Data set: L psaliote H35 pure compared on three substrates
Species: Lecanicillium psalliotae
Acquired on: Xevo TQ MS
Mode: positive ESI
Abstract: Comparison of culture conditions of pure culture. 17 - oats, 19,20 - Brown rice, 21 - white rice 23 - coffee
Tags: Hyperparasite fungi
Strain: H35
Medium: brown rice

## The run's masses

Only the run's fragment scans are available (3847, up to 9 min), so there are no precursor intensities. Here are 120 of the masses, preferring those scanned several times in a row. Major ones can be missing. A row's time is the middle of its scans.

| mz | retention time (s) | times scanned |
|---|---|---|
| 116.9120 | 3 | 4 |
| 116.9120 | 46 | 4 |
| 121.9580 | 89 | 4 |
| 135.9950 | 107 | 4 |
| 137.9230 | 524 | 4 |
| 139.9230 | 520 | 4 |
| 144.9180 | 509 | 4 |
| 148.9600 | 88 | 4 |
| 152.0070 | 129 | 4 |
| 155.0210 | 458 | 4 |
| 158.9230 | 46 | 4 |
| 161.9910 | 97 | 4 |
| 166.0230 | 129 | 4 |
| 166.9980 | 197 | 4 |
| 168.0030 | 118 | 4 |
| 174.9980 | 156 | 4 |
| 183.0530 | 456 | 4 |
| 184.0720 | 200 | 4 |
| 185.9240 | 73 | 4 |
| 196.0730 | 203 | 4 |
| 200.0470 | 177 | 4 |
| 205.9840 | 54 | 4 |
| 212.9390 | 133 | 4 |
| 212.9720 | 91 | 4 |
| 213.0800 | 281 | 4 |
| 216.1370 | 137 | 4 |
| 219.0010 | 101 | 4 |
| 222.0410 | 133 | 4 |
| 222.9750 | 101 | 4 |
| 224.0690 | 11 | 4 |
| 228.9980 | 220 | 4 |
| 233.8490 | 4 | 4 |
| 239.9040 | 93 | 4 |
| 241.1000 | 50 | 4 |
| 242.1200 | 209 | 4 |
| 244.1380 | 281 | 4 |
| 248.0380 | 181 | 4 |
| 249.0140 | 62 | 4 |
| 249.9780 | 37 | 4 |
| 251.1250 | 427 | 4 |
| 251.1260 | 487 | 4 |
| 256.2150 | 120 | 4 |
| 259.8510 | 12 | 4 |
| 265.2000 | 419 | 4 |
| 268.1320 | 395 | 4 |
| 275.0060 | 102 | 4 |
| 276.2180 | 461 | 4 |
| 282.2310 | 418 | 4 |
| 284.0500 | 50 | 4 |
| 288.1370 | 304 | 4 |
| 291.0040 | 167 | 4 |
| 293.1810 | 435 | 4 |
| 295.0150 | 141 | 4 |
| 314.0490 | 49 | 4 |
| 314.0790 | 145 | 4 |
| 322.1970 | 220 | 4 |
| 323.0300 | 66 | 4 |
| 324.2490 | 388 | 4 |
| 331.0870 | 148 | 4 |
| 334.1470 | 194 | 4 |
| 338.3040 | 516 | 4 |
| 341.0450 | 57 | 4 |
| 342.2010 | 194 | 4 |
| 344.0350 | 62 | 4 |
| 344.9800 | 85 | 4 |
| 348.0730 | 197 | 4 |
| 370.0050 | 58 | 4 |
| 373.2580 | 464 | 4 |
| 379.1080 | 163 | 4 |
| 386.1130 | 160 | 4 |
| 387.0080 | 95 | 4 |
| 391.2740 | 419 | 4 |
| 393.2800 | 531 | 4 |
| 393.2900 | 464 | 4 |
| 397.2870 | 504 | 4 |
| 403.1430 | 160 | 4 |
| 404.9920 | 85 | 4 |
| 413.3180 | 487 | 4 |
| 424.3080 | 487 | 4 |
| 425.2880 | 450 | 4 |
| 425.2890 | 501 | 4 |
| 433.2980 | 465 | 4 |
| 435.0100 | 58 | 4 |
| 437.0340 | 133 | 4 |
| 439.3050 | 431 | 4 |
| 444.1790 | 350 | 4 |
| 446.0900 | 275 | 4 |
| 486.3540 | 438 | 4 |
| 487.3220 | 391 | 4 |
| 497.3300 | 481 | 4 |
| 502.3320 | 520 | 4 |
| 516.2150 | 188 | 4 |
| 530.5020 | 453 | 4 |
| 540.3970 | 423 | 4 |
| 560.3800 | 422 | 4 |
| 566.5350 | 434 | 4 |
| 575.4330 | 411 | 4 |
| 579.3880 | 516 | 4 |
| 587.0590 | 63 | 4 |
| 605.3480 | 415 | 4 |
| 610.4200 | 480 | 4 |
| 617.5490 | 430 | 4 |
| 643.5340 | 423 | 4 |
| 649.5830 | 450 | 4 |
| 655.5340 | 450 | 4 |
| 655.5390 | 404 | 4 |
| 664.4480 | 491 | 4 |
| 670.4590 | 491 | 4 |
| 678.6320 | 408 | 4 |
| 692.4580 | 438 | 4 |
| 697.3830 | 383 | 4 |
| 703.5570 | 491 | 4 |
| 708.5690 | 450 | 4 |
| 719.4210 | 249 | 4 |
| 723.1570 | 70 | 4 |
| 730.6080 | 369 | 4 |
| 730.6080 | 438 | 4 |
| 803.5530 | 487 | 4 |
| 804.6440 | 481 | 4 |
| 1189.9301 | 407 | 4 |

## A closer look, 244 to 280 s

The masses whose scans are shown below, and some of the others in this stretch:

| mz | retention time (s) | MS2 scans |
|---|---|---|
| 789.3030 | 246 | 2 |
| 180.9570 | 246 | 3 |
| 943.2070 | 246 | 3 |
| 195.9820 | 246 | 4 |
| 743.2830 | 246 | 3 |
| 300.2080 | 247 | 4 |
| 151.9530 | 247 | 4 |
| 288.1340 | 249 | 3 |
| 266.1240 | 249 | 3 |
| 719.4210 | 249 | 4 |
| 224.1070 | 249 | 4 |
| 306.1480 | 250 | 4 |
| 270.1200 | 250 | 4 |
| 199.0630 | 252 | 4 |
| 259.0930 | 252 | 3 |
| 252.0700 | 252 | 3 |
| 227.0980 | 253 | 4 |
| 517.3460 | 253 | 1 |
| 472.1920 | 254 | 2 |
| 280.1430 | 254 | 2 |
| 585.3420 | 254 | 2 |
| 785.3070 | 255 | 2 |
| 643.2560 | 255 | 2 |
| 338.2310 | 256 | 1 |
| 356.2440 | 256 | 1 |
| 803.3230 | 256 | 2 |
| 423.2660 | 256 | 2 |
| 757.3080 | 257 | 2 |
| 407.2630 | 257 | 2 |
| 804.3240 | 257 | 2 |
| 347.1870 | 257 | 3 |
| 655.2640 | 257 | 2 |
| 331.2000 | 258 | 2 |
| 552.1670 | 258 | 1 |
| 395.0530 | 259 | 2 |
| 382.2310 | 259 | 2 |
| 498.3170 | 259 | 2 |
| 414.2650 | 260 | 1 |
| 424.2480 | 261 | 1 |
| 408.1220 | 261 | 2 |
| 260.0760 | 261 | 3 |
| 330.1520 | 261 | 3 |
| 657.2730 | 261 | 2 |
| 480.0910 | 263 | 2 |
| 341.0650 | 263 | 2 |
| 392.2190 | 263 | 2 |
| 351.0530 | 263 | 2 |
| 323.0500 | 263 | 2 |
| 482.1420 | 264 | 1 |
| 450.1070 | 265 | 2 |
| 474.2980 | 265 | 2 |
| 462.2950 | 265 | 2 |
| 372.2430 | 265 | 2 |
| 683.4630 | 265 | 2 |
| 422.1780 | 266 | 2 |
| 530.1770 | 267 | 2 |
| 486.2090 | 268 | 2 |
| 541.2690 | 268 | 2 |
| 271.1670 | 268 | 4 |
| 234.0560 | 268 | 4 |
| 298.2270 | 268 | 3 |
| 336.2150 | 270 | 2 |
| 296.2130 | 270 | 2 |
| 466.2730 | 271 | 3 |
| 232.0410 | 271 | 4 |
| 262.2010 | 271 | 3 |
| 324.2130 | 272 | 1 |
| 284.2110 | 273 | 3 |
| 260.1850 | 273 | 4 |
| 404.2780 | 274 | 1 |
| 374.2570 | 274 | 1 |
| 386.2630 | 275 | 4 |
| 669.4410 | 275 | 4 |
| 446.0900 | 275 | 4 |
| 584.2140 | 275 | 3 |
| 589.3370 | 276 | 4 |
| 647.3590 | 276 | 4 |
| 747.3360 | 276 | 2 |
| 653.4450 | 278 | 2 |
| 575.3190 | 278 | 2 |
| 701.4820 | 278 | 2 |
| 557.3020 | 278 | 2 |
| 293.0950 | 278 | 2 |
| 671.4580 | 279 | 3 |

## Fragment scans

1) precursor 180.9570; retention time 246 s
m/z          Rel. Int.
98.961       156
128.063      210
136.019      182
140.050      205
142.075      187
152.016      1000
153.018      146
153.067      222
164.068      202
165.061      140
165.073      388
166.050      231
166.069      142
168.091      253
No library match. No confident formula.

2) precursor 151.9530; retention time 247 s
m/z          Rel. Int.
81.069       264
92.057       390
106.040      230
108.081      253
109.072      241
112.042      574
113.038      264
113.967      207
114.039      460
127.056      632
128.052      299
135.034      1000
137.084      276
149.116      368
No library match. No confident formula.

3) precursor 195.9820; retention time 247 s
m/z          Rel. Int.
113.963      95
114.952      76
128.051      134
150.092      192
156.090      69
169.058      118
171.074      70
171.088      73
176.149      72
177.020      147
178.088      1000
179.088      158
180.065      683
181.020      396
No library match. No confident formula.

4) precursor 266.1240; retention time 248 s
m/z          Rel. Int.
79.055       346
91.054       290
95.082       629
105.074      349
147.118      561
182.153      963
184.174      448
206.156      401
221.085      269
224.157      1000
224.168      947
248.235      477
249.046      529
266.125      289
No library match. No confident formula. By mass alone: 91.054 C7H7+.

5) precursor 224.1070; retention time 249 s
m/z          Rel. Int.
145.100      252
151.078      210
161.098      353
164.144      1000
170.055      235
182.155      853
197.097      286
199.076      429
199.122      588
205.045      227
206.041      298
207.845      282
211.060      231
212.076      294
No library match. No confident formula. Losses from the precursor: HCN to 197.097.

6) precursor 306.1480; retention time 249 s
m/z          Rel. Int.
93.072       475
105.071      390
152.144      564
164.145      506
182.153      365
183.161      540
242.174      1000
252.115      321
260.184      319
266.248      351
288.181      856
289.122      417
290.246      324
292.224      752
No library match. No confident formula. Losses from the precursor: NH3 to 289.122. By mass alone: 152.144 C10H18N+.

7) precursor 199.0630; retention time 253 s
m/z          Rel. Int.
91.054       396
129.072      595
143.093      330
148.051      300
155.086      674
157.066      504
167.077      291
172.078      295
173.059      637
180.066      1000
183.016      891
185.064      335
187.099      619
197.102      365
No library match. No confident formula.

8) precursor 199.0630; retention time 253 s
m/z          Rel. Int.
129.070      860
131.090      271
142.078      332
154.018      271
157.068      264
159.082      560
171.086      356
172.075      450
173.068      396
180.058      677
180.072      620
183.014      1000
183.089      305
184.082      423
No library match. No confident formula. By mass alone: 129.070 C10H9+.

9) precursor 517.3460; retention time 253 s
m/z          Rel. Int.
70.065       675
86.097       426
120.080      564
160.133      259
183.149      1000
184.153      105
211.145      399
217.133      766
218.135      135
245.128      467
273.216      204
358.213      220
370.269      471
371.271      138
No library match. No confident formula. By mass alone: 120.080 C8H10N+, 86.097 C5H12N+, 70.065 C4H8N+.

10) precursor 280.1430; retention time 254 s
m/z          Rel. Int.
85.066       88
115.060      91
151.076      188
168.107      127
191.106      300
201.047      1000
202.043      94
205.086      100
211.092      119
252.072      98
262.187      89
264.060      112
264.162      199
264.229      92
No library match. No confident formula. By mass alone: 85.066 C5H9O+.

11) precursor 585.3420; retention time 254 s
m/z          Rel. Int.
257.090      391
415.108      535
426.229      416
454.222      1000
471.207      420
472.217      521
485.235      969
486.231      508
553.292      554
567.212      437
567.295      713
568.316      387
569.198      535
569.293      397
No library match. No confident formula. Losses from the precursor: NH3 to 568.316.

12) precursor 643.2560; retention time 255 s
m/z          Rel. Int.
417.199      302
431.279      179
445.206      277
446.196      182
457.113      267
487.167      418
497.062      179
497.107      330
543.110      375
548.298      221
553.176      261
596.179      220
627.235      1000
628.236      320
Assigned ions: 553.176 C35H25N2O5+, 487.167 C31H23N2O4+, 446.196 C27H28NO5+. Ion formula probably C38H35N4O6+.

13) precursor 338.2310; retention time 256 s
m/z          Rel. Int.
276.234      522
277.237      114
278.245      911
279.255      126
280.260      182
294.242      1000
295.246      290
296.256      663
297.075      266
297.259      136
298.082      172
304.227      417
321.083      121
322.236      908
Ion formula probably C17H33NNaO4+.

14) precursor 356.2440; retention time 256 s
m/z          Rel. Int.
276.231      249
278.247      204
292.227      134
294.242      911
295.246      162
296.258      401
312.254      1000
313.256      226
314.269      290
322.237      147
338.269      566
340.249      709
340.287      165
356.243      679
Peaks explained: 312.254 C18H34NO3+, 292.227 C18H30NO2+. Ion formula C19H34NO5+; adduct and structure open.

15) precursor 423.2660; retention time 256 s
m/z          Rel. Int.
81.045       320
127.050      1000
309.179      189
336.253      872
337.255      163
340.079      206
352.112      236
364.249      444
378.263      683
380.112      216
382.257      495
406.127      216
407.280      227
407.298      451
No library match. No confident formula. By mass alone: 127.050 C5H7N2O2+, 81.045 C4H5N2+.

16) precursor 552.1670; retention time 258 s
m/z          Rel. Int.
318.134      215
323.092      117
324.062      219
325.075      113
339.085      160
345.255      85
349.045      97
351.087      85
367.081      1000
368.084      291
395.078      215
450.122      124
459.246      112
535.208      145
Fragments: 395.078 C21H15O8+, 367.081 C20H15O7+, 323.092 C19H15O5+. Ion formula probably C32H26NO8+.

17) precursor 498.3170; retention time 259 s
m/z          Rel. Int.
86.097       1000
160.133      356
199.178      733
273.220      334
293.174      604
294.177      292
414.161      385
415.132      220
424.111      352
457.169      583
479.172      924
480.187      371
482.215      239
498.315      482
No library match. No confident formula. By mass alone: 160.133 C8H18NO2+, 86.097 C5H12N+.

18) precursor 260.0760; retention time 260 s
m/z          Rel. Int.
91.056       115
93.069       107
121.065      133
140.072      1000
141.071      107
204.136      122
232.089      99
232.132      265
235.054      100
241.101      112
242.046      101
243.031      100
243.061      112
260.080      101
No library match. No confident formula. By mass alone: 141.071 C11H9+, 140.072 C7H10NO2+, 121.065 C8H9O+.

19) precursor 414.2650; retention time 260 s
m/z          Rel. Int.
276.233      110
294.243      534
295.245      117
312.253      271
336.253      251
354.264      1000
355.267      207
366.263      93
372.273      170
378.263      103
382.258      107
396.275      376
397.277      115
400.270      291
Assigned ions: 294.243 C18H32NO2+, 276.233 C18H30NO+. Ion formula probably C25H36NO4+.

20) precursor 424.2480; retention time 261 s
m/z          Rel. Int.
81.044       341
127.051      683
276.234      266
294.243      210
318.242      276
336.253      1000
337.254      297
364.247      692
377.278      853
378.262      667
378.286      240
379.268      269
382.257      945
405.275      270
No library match. No confident formula. By mass alone: 127.051 C5H7N2O2+.

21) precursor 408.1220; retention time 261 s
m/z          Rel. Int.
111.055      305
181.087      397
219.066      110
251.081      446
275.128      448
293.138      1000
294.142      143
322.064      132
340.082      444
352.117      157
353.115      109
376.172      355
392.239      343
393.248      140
Peaks explained: 340.082 C16H16F2NO3S+, 275.128 C14H21F2OS+. Formula only (level 4): C16H20F3N3O4S, [M+H]+.

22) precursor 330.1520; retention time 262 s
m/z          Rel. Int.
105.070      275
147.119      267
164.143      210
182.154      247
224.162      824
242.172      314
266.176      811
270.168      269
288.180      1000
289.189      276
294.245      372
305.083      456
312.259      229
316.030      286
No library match. No confident formula. By mass alone: 164.143 C11H18N+, 105.070 C8H9+.

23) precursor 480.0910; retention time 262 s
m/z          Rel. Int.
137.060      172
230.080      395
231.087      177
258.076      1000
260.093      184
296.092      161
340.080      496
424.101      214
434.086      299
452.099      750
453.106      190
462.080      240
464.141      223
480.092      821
Fragments: 462.080 C17H13FN7O8+, 452.099 C16H15FN7O8+, 434.086 C16H13FN7O7+, 424.101 C15H15FN7O7+, 137.060 C8H9O2+. Formula only (level 4): ion C17H15FN7O9+; adduct uncertain.

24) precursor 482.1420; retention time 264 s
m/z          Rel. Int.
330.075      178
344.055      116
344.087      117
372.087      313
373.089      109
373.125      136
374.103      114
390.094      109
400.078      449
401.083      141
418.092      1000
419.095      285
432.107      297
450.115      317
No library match. No confident formula. Losses from the precursor: CH4O to 450.115.

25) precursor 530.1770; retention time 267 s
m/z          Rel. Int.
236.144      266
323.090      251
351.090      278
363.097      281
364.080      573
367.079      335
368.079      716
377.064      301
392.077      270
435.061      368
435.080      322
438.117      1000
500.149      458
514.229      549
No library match. Tentative formulas, best first: C23H27F3N3O8+ 0.14.

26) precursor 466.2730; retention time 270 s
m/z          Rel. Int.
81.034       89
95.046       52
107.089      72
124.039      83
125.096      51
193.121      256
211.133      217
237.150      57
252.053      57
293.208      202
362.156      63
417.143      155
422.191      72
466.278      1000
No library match. No confident formula. By mass alone: 81.034 C5H5O+.

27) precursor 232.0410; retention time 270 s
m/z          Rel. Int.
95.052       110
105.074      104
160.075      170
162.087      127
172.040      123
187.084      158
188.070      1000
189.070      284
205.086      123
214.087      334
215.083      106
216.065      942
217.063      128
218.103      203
Probably not a sample metabolite as such: calcium adduct ion, CaC8H15NO2Cl+.

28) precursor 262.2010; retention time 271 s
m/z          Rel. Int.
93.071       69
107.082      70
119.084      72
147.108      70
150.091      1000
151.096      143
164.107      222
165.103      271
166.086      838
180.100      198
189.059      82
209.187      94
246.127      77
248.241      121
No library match. No confident formula.

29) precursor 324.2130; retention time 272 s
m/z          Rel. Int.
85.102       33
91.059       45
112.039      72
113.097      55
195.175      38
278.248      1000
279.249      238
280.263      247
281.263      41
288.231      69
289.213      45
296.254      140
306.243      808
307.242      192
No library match. No confident formula. By mass alone: 113.097 C7H13O+, 112.039 C5H6NO2+.

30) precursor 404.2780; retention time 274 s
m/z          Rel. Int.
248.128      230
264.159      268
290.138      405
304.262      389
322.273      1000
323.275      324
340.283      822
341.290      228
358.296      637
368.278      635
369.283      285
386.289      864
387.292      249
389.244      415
Peaks explained: 322.273 C18H37NNaO2+, 304.262 C18H35NNaO+, 290.138 C14H21NNaO4+, 264.159 C15H22NO3+. Ion formula probably C22H39NNaO4+.

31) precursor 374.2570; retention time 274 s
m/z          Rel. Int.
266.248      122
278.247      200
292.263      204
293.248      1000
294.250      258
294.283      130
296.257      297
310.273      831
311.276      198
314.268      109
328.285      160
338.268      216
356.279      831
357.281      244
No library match. No confident formula.

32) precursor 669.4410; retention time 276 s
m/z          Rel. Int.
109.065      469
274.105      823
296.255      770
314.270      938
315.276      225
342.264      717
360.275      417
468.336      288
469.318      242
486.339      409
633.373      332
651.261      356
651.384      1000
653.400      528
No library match. No confident formula. By mass alone: 109.065 C7H9O+.

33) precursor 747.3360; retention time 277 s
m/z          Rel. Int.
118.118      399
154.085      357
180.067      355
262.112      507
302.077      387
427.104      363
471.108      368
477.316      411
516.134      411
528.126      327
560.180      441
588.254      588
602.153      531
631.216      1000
Peaks explained: 631.216 C30H26F3N10O3+, 528.126 C26H16F2N7O4+. Ion C37H42F3N10O4+; neutral C37H41F3N10O4, RDBE 21; structure open.

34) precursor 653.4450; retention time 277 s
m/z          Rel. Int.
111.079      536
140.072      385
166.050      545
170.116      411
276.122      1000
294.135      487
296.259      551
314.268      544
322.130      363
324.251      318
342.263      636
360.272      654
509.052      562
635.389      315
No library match. No confident formula. By mass alone: 140.072 C7H10NO2+.

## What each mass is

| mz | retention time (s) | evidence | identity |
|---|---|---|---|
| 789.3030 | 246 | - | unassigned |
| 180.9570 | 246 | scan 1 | unassigned |
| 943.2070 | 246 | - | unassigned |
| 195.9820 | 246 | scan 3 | unassigned |
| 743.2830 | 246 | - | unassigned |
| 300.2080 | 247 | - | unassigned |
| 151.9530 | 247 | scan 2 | unassigned |
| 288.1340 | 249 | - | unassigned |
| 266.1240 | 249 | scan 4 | unassigned |
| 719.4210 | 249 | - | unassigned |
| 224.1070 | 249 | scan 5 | unassigned |
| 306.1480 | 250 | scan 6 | unassigned |
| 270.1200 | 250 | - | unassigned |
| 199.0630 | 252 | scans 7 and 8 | unassigned |
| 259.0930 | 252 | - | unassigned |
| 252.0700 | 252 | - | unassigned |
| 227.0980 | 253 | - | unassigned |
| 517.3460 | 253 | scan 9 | unassigned |
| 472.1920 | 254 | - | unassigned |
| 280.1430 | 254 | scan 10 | unassigned |
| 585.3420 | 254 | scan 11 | unassigned |
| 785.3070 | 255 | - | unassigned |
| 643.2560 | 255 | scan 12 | tentatively C38H35N4O6+ |
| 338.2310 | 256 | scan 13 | tentatively C17H33NNaO4+ |
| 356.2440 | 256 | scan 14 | probably C19H34NO5+ |
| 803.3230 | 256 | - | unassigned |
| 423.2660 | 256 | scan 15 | unassigned |
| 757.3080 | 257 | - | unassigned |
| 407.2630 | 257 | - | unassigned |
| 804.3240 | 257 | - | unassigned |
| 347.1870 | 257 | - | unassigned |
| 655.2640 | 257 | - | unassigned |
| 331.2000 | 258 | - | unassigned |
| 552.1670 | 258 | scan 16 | tentatively C32H26NO8+ |
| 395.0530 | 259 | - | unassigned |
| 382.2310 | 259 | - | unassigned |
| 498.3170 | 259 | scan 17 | unassigned |
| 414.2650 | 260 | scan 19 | tentatively C25H36NO4+ |
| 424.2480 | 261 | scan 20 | unassigned |
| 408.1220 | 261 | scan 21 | probably C16H20F3N3O4S [M+H]+ |
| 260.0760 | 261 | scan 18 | unassigned |
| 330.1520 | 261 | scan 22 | unassigned |
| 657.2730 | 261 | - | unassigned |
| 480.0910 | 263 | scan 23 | C17H15FN7O9+ |
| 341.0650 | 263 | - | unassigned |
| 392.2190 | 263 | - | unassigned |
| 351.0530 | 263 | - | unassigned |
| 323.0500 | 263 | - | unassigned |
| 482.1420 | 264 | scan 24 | unassigned |
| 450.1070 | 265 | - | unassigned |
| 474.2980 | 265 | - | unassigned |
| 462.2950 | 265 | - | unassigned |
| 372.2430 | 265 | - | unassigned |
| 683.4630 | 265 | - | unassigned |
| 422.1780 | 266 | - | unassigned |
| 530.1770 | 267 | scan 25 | unassigned |
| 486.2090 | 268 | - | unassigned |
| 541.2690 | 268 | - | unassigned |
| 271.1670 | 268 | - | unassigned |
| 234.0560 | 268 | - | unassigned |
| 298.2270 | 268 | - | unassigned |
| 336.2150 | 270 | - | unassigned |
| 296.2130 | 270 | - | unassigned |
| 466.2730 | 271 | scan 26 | unassigned |
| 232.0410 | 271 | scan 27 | probably a calcium adduct ion |
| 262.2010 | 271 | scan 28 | unassigned |
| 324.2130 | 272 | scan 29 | unassigned |
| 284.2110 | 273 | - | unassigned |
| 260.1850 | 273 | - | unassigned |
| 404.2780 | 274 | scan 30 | tentatively C22H39NNaO4+ |
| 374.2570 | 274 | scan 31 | unassigned |
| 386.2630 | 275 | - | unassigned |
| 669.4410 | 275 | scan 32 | unassigned |
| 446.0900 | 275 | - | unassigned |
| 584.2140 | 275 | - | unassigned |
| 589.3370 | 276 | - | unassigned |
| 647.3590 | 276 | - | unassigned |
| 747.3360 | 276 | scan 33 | C37H42F3N10O4+ |
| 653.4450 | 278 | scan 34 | unassigned |
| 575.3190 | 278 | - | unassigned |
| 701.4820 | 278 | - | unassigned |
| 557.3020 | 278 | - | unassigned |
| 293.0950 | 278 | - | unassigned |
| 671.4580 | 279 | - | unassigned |